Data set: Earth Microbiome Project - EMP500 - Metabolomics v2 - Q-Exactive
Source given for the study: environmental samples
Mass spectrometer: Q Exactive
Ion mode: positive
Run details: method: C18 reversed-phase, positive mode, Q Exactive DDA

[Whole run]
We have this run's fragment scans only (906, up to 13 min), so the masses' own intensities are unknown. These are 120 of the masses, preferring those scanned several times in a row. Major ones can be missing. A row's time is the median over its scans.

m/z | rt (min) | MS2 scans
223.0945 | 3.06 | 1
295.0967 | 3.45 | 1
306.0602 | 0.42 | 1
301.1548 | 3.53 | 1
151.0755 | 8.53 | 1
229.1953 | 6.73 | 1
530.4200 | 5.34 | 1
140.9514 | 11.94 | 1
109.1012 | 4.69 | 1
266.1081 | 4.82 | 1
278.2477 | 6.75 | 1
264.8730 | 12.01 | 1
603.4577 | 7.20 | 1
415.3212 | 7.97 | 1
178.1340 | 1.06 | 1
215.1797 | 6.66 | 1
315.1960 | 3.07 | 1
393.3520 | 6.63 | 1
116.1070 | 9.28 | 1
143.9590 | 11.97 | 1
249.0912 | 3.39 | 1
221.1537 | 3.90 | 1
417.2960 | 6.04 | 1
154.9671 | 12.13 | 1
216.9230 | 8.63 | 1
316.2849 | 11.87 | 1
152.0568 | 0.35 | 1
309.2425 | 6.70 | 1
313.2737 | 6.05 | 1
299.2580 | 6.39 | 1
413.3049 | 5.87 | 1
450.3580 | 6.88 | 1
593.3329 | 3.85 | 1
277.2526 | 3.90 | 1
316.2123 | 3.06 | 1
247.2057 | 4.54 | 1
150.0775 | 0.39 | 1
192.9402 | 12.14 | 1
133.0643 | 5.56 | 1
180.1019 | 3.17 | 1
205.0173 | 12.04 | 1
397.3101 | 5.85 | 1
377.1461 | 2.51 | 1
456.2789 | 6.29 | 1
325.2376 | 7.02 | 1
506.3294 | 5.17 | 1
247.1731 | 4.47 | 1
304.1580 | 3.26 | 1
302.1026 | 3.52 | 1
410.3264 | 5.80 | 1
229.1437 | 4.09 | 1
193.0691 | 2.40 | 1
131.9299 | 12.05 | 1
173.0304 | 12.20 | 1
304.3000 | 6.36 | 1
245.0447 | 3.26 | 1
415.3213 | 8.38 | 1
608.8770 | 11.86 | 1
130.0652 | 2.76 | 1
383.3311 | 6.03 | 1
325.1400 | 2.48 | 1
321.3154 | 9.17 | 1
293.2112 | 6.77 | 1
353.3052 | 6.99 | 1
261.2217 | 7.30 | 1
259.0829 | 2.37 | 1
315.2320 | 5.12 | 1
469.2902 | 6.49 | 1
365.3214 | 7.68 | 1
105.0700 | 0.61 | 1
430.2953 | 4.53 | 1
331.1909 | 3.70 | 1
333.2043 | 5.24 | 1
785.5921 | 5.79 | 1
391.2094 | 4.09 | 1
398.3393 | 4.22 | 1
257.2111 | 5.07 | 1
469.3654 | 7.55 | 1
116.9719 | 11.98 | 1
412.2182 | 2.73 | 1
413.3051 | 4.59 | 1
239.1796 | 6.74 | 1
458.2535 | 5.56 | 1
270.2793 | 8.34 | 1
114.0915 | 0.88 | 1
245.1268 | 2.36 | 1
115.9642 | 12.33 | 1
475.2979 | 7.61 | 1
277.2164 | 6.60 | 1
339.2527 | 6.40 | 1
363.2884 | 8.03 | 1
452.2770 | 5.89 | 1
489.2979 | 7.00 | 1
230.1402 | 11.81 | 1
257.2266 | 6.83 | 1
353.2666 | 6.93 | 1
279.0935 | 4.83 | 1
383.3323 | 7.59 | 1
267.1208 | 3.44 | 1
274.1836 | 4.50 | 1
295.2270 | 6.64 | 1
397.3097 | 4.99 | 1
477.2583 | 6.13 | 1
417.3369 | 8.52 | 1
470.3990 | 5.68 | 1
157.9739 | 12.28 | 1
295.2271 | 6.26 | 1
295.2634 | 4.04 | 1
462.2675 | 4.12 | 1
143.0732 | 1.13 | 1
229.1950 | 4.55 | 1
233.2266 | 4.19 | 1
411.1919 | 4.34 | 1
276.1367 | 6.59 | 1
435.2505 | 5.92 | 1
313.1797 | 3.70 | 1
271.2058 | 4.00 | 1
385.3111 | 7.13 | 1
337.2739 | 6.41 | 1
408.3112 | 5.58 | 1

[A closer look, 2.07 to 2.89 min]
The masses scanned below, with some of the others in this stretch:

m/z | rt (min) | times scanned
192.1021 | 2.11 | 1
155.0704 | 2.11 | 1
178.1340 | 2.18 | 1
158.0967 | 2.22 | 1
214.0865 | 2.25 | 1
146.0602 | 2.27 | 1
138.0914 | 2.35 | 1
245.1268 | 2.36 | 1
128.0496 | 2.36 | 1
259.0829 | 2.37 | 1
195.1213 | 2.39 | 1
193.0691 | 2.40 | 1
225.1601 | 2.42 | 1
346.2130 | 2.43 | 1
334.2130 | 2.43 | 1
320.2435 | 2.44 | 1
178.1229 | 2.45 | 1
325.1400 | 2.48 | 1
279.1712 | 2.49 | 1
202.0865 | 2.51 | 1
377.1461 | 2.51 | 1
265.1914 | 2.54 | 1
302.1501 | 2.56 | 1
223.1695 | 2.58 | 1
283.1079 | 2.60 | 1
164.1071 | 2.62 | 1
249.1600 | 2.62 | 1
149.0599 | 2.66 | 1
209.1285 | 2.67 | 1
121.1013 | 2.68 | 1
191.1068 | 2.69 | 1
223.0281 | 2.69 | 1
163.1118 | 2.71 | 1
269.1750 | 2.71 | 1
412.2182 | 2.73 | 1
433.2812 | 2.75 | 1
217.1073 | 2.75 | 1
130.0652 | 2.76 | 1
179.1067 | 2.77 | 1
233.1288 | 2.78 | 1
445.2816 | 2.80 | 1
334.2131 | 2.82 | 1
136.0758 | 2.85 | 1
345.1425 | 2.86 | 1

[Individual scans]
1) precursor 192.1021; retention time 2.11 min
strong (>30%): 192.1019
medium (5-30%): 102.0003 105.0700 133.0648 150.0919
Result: Ion formula C11H14NO2+; adduct and structure open. Estimated probability 0.99.
Peak formulas, by exact mass: 192.1019 = precursor; 150.0919 = C9H12NO+ (loss of C2H2O); 133.0648 = C9H9O+ (loss of C2H5NO); 105.0700 = C8H9+ (loss of C3H5NO2)

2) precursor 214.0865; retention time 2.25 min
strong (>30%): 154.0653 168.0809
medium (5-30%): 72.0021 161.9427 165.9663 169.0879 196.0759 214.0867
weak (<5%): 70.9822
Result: C13H12NO2+; most likely C13H11NO2 as [M+H]+. No structure assigned. Estimated probability 0.71.
Peak formulas, by exact mass: 214.0867 = precursor; 196.0759 = C13H10NO+ (loss of H2O); 168.0809 = C12H10N+ (loss of CH2O2); 154.0653 = C11H8N+ (loss of C2H4O2)

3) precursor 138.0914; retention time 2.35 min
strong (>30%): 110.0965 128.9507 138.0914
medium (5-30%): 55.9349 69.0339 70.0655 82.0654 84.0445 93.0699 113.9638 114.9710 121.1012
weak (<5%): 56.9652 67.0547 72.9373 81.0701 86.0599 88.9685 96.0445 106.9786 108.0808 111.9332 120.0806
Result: Ion formula C8H12NO+; adduct and structure open. Estimated probability 0.99.
Peak formulas, by exact mass: 138.0914 = precursor; 110.0965 = C7H12N+ (loss of CO); 93.0699 = C7H9+ (loss of CH3NO); 84.0445 = C4H6NO+ (loss of C4H6); 82.0654 = C5H8N+ (loss of C3H4O); 81.0701 = C6H9+ (loss of C2H3NO); 70.0655 = C4H8N+ (loss of C4H4O); 69.0339 = C4H5O+ (loss of C4H7N)

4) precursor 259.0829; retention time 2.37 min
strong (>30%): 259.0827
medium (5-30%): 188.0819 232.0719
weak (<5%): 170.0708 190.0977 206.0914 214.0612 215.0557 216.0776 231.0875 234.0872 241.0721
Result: C12H11N4O3+; most likely C12H10N4O3 as [M+H]+. No structure assigned. Estimated probability 0.98. Likely class: Pteridines and derivatives.
Peak formulas, by exact mass: 259.0827 = precursor; 241.0721 = C12H9N4O2+ (loss of H2O); 232.0719 = C11H10N3O3+ (loss of HCN); 231.0875 = C11H11N4O2+ (loss of CO); 216.0776 = C11H10N3O2+ (loss of HNCO); 214.0612 = C11H8N3O2+ (loss of CH3NO); 188.0819 = C10H10N3O+ (loss of C2HNO2); 170.0708 = C10H8N3+ (loss of C2H3NO3)
Chance of each structure for C12H10N4O3 [M+H]+: 8-methoxy-7-methyl-1H-benzo[g]pteridine-2,4-dione, COc1cc2nc3[nH]c(=O)[nH]c(=O)c3nc2cc1C: 0.10; 11-hydroxylumichrome, Cc1cc2nc3[nH]c(=O)[nH]c(=O)c3nc2cc1CO: 0.07; other: 0.83

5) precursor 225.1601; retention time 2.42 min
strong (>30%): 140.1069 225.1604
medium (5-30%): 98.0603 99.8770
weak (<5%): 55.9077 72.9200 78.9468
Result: Ion formula C12H21N2O2+; adduct and structure open. Estimated probability 0.99.
Peak formulas, by exact mass: 225.1604 = precursor; 140.1069 = C8H14NO+ (loss of C4H7NO); 98.0603 = C5H8NO+
Chance of each structure for C12H20N2O2 [M+H]+: 1-[4-(2-oxopyrrolidin-1-yl)butyl]pyrrolidin-2-one, O=C1CCCN1CCCCN1CCCC1=O: 0.22; 1-[3-(2-oxopyrrolidin-1-yl)butyl]pyrrolidin-2-one, CC(CCN1CCCC1=O)N1CCCC1=O: 0.14; 1-[2-methyl-3-(2-oxopyrrolidin-1-yl)propyl]pyrrolidin-2-one, CC(CN1CCCC1=O)CN1CCCC1=O: 0.08; other: 0.56

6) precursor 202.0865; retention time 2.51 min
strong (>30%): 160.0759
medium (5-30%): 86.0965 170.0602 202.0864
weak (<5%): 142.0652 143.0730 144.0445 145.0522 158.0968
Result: Ion formula C12H12NO2+; adduct and structure open. Estimated probability 1.00. Likely class: Indoles and derivatives.
Peak formulas, by exact mass: 202.0864 = precursor; 170.0602 = C11H8NO+ (loss of CH4O); 160.0759 = C10H10NO+ (loss of C2H2O)

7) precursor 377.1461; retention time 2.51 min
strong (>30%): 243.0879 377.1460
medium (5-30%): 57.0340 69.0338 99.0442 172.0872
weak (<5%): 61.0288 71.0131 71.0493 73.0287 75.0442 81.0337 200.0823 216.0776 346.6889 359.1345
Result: Riboflavin, C17H20N4O6, [M+H]+, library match (level 2). SMILES Cc1cc2nc3c(=O)[nH]c(=O)nc-3n(CC(O)C(O)C(O)CO)c2cc1C. Compound class: Organoheterocyclic compounds / Pteridines and derivatives.
Peak formulas, by exact mass: 377.1460 = precursor; 359.1345 = C17H19N4O5+ (loss of H2O); 243.0879 = C12H11N4O2+ (*n1c2nc(=O)[nH]c(=O)c-2nc2cc(C)c(C)cc21); 216.0776 = C11H10N3O2+; 200.0823 = C11H10N3O+; 172.0872 = C10H10N3+; 99.0442 = C5H7O2+; 81.0337 = C5H5O+; 75.0442 = C3H7O2+; 73.0287 = C3H5O2+; 71.0493 = C4H7O+; 71.0131 = C3H3O2+; 69.0338 = C4H5O+; 61.0288 = C2H5O2+; 57.0340 = C3H5O+

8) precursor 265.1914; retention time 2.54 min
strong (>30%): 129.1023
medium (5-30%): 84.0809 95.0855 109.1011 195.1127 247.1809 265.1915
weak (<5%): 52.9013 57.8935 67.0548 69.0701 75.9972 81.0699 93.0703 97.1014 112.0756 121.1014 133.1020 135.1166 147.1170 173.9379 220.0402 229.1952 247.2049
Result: Ion formula C15H25N2O2+; adduct and structure open. Estimated probability 0.97. Likely class: Carboxylic acids and derivatives.
Peak formulas, by exact mass: 265.1915 = precursor; 247.1809 = C15H23N2O+ (loss of H2O); 195.1127 = C10H15N2O2+ (loss of C5H10); 147.1170 = C11H15+; 135.1166 = C10H15+; 129.1023 = C6H13N2O+; 109.1011 = C8H13+; 95.0855 = C7H11+; 84.0809 = C5H10N+; 67.0548 = C5H7+

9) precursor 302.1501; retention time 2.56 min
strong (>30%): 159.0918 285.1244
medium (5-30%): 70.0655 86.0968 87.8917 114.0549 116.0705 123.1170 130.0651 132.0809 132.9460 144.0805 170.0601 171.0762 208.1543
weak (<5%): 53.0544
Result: [M+H]+ of C16H19N3O3: trp-pro, NC(Cc1c[nH]c2ccccc12)C(=O)N1CCCC1C(=O)O, or an isomer much like it. Estimated probability 0.93. Likely class: Carboxylic acids and derivatives.
Peak formulas, by exact mass: 285.1244 = C16H17N2O3+ (loss of NH3); 171.0762 = C7H11N2O3+; 170.0601 = C11H8NO+; 159.0918 = C10H11N2+; 144.0805 = C10H10N+; 132.0809 = C9H10N+; 130.0651 = C9H8N+; 123.1170 = C9H15+; 116.0705 = C5H10NO2+; 114.0549 = C5H8NO2+; 86.0968 = C5H12N+; 70.0655 = C4H8N+

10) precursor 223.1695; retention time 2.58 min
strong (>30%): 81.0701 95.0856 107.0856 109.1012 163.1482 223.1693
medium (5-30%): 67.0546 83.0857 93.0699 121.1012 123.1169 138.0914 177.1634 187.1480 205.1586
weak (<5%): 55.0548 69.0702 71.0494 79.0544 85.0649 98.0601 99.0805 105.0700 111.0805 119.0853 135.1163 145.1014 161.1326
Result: Ion formula C14H23O2+; adduct and structure open. Estimated probability 1.00.
Peak formulas, by exact mass: 223.1693 = precursor; 205.1586 = C14H21O+ (loss of H2O); 187.1480 = C14H19+ (loss of 2 H2O); 177.1634 = C13H21+ (loss of CH2O2); 163.1482 = C12H19+ (loss of C2H4O2); 161.1326 = C12H17+ (loss of C2H6O2); 135.1163 = C10H15+ (loss of C4H8O2); 123.1169 = C9H15+; 109.1012 = C8H13+; 107.0856 = C8H11+; 95.0856 = C7H11+; 93.0699 = C7H9+; 83.0857 = C6H11+; 81.0701 = C6H9+; 69.0702 = C5H9+; 67.0546 = C5H7+

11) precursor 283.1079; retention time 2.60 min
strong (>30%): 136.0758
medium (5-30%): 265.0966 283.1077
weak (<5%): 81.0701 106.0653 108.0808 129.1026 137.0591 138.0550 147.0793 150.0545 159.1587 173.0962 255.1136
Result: Ion formula C16H15N2O3+; adduct and structure open. Estimated probability 0.99.
Peak formulas, by exact mass: 283.1077 = precursor; 265.0966 = C16H13N2O2+ (loss of H2O); 173.0962 = C12H13O+; 136.0758 = C8H10NO+

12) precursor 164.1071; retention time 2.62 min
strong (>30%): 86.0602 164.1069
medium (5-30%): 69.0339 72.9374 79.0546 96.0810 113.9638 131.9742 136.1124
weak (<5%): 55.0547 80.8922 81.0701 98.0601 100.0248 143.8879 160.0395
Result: Ion formula C10H14NO+; adduct and structure open. Estimated probability 0.99.
Peak formulas, by exact mass: 164.1069 = precursor; 136.1124 = C9H14N+ (loss of CO); 98.0601 = C5H8NO+ (loss of C5H6); 96.0810 = C6H10N+ (loss of C4H4O); 86.0602 = C4H8NO+ (loss of C6H6); 81.0701 = C6H9+ (loss of C4H5NO); 79.0546 = C6H7+ (loss of C4H7NO); 69.0339 = C4H5O+ (loss of C6H9N); 55.0547 = C4H7+

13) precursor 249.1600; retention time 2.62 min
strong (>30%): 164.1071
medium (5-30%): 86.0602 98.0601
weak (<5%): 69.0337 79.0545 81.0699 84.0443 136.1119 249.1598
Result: C14H21N2O2+; most likely C14H20N2O2 as [M+H]+. No structure assigned. Estimated probability 0.84.
Peak formulas, by exact mass: 249.1598 = precursor; 164.1071 = C10H14NO+ (loss of C4H7NO); 136.1119 = C9H14N+; 98.0601 = C5H8NO+; 86.0602 = C4H8NO+

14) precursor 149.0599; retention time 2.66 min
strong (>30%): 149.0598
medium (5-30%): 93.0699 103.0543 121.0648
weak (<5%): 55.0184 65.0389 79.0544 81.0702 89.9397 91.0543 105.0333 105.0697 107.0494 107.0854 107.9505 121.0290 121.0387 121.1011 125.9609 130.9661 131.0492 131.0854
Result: Ion formula C9H9O2+; adduct and structure open. Estimated probability 1.00.
Peak formulas, by exact mass: 149.0598 = precursor; 131.0492 = C9H7O+ (loss of H2O); 121.0648 = C8H9O+ (loss of CO); 121.0290 = C7H5O2+ (loss of C2H4); 107.0494 = C7H7O+ (loss of C2H2O); 105.0697 = C8H9+ (loss of CO2); 105.0333 = C7H5O+ (loss of C2H4O); 103.0543 = C8H7+ (loss of CH2O2); 93.0699 = C7H9+ (loss of C2O2); 91.0543 = C7H7+ (loss of C2H2O2); 79.0544 = C6H7+ (loss of C3H2O2); 65.0389 = C5H5+ (loss of C4H4O2); 55.0184 = C3H3O+ (loss of C6H6O)

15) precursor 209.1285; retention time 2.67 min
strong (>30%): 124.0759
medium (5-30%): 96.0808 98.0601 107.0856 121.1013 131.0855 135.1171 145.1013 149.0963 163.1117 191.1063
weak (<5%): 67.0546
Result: Best ion formula, uncertain: C11H17N2O2+. Estimated probability 0.87.
Peak formulas, by exact mass: 149.0963 = C10H13O+ (loss of CH4N2O); 135.1171 = C10H15+ (loss of CH2N2O2); 131.0855 = C10H11+ (loss of CH6N2O2); 124.0759 = C7H10NO+ (loss of C4H7NO); 107.0856 = C8H11+; 98.0601 = C5H8NO+; 96.0808 = C6H10N+

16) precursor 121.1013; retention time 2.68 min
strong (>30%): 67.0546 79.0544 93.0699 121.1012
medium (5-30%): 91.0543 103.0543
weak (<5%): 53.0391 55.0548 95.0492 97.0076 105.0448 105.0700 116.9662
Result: Ion formula C9H13+; adduct and structure open. Estimated probability 1.00.
Peak formulas, by exact mass: 93.0699 = C7H9+ (loss of C2H4); 91.0543 = C7H7+ (loss of C2H6); 79.0544 = C6H7+ (loss of C3H6); 67.0546 = C5H7+ (loss of C4H6); 55.0548 = C4H7+ (loss of C5H6)

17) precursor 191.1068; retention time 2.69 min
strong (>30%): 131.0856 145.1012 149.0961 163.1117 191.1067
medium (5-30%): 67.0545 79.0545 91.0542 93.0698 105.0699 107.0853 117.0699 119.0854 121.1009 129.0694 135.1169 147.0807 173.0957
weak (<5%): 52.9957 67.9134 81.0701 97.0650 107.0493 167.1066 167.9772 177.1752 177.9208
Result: Ion formula C12H15O2+; adduct and structure open. Estimated probability 1.00.
Peak formulas, by exact mass: 191.1067 = precursor; 173.0957 = C12H13O+ (loss of H2O); 163.1117 = C11H15O+ (loss of CO); 149.0961 = C10H13O+ (loss of C2H2O); 147.0807 = C10H11O+ (loss of C2H4O); 145.1012 = C11H13+ (loss of CH2O2); 135.1169 = C10H15+ (loss of C2O2); 131.0856 = C10H11+ (loss of C2H4O2); 129.0694 = C10H9+ (loss of C2H6O2); 119.0854 = C9H11+ (loss of C3H4O2); 117.0699 = C9H9+ (loss of C3H6O2); 107.0853 = C8H11+ (loss of C4H4O2); 105.0699 = C8H9+ (loss of C4H6O2); 93.0698 = C7H9+ (loss of C5H6O2); 91.0542 = C7H7+; 79.0545 = C6H7+; 67.0545 = C5H7+

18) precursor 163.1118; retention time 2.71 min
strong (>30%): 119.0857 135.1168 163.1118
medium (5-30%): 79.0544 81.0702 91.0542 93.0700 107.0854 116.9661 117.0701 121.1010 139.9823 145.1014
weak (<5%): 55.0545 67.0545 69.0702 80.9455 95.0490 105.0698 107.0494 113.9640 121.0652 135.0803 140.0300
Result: Ion formula C11H15O+; adduct and structure open. Estimated probability 1.00.
Peak formulas, by exact mass: 163.1118 = precursor; 145.1014 = C11H13+ (loss of H2O); 135.1168 = C10H15+ (loss of CO); 135.0803 = C9H11O+ (loss of C2H4); 121.0652 = C8H9O+ (loss of C3H6); 119.0857 = C9H11+ (loss of C2H4O); 117.0701 = C9H9+ (loss of C2H6O); 107.0854 = C8H11+ (loss of C3H4O); 107.0494 = C7H7O+ (loss of C4H8); 105.0698 = C8H9+ (loss of C3H6O); 95.0490 = C6H7O+ (loss of C5H8); 93.0700 = C7H9+ (loss of C4H6O); 91.0542 = C7H7+ (loss of C4H8O); 81.0702 = C6H9+ (loss of C5H6O); 79.0544 = C6H7+ (loss of C5H8O); 69.0702 = C5H9+ (loss of C6H6O); 67.0545 = C5H7+ (loss of C6H8O); 55.0545 = C4H7+

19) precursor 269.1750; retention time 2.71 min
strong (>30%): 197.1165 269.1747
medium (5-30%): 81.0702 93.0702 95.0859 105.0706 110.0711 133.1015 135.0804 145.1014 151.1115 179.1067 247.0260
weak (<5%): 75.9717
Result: Ion formula C15H25O4+; adduct and structure open. Estimated probability 0.99.
Peak formulas, by exact mass: 269.1747 = precursor; 197.1165 = C11H17O3+ (loss of C4H8O); 179.1067 = C11H15O2+ (loss of C4H10O2); 151.1115 = C10H15O+; 145.1014 = C11H13+; 135.0804 = C9H11O+; 133.1015 = C10H13+; 105.0706 = C8H9+; 95.0859 = C7H11+; 93.0702 = C7H9+; 81.0702 = C6H9+

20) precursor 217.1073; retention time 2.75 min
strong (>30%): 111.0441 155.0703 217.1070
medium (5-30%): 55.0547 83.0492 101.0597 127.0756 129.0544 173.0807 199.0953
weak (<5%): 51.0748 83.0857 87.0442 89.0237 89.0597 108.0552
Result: Ion formula C10H17O5+; adduct and structure open. Estimated probability 0.99.
Peak formulas, by exact mass: 217.1070 = precursor; 173.0807 = C8H13O4+ (loss of C2H4O); 155.0703 = C8H11O3+ (loss of C2H6O2); 129.0544 = C6H9O3+ (loss of C4H8O2); 127.0756 = C7H11O2+ (loss of C3H6O3); 111.0441 = C6H7O2+; 101.0597 = C5H9O2+; 89.0597 = C4H9O2+; 87.0442 = C4H7O2+; 83.0492 = C5H7O+; 55.0547 = C4H7+

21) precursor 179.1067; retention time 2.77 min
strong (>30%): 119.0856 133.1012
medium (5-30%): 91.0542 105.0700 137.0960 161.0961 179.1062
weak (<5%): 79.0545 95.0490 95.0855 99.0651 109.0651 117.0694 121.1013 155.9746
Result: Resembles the [M+H-H2O]+ spectrum of 3-hydroxy-4,6-nonadienoic acid (CCC=CC=CC(O)CC(=O)O, m/z 153.0910); the precursor differs by +C2H2. Ion formula C11H15O2+. Most simply C2H2 more (two carbons and a double bond), position undetermined. The formula is firmer than the structure.
Peak formulas, by exact mass: 179.1062 = precursor; 161.0961 = C11H13O+ (loss of H2O); 137.0960 = C9H13O+ (loss of C2H2O); 133.1012 = C10H13+ (loss of CH2O2); 119.0856 = C9H11+ (loss of C2H4O2); 117.0694 = C9H9+ (loss of C2H6O2); 109.0651 = C7H9O+ (loss of C4H6O); 105.0700 = C8H9+ (loss of C3H6O2); 95.0490 = C6H7O+ (loss of C5H8O); 91.0542 = C7H7+ (loss of C4H8O2); 79.0545 = C6H7+

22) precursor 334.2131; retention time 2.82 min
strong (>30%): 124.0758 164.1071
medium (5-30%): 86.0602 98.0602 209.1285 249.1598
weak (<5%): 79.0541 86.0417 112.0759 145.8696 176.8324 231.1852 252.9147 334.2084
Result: C18H28N3O3+; most likely C18H27N3O3 as [M+H]+. No structure assigned. Estimated probability 0.92.
Peak formulas, by exact mass: 249.1598 = C14H21N2O2+ (loss of C4H7NO); 209.1285 = C11H17N2O2+; 164.1071 = C10H14NO+; 124.0758 = C7H10NO+; 98.0602 = C5H8NO+; 86.0602 = C4H8NO+
Chance of each structure for C18H27N3O3 [M+H]+: O=C1CCCN1C=CCC(CCN1CCCC1=O)N1CCCC1=O (in silico): 0.07; O=C1CCCN1C1CC(N2CCCC2=O)CC(N2CCCC2=O)C1 (in silico): 0.03; other: 0.90

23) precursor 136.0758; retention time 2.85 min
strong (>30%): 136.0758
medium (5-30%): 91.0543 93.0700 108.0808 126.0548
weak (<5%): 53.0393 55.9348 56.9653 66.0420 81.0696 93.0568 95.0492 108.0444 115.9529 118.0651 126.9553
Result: Ion formula C8H10NO+; adduct and structure open. Estimated probability 1.00.
Peak formulas, by exact mass: 136.0758 = precursor; 118.0651 = C8H8N+ (loss of H2O); 108.0808 = C7H10N+ (loss of CO); 108.0444 = C6H6NO+ (loss of C2H4); 95.0492 = C6H7O+ (loss of C2H3N); 93.0700 = C7H9+ (loss of HNCO); 91.0543 = C7H7+ (loss of CH3NO); 81.0696 = C6H9+ (loss of C2HNO); 53.0393 = C4H5+ (loss of C4H5NO)

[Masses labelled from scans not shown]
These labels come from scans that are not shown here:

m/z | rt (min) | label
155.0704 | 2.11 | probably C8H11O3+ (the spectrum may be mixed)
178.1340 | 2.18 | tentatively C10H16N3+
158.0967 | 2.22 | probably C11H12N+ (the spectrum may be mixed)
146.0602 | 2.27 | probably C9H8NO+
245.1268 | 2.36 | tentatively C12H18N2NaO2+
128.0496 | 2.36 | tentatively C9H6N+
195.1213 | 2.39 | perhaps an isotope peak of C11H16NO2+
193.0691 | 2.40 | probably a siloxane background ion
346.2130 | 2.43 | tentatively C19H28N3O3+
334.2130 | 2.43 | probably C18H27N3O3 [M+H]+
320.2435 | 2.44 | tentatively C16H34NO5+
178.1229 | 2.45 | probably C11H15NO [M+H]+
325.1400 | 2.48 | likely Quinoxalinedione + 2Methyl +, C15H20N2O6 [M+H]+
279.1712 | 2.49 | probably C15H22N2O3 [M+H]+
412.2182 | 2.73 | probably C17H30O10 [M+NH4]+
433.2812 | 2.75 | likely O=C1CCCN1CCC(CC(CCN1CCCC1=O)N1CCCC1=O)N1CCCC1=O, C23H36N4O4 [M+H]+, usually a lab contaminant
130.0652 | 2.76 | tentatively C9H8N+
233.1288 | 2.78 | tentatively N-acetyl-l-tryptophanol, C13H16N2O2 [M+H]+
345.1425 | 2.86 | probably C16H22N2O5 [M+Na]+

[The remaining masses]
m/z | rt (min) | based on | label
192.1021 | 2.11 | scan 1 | C11H14NO2+
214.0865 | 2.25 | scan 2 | probably C13H11NO2 [M+H]+
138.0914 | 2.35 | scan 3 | C8H12NO+
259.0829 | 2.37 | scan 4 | probably C12H10N4O3 [M+H]+
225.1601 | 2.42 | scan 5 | C12H21N2O2+
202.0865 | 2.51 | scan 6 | C12H12NO2+
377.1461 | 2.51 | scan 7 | putatively Riboflavin, C17H20N4O6 [M+H]+
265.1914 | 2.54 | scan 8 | C15H25N2O2+
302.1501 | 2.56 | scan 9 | trp-pro or an isomer, C16H19N3O3 [M+H]+
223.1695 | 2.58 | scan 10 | C14H23O2+
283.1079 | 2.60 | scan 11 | C16H15N2O3+
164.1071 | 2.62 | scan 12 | C10H14NO+
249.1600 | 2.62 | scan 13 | probably C14H20N2O2 [M+H]+
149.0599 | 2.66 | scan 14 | C9H9O2+
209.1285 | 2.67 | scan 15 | tentatively C11H17N2O2+
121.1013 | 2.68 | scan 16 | C9H13+
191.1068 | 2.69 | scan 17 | C12H15O2+
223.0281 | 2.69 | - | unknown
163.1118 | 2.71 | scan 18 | C11H15O+
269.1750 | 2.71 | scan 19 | C15H25O4+
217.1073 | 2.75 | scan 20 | C10H17O5+
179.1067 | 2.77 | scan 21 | C11H15O2+
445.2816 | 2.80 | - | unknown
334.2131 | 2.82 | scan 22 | probably C18H27N3O3 [M+H]+
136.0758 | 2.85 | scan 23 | C8H10NO+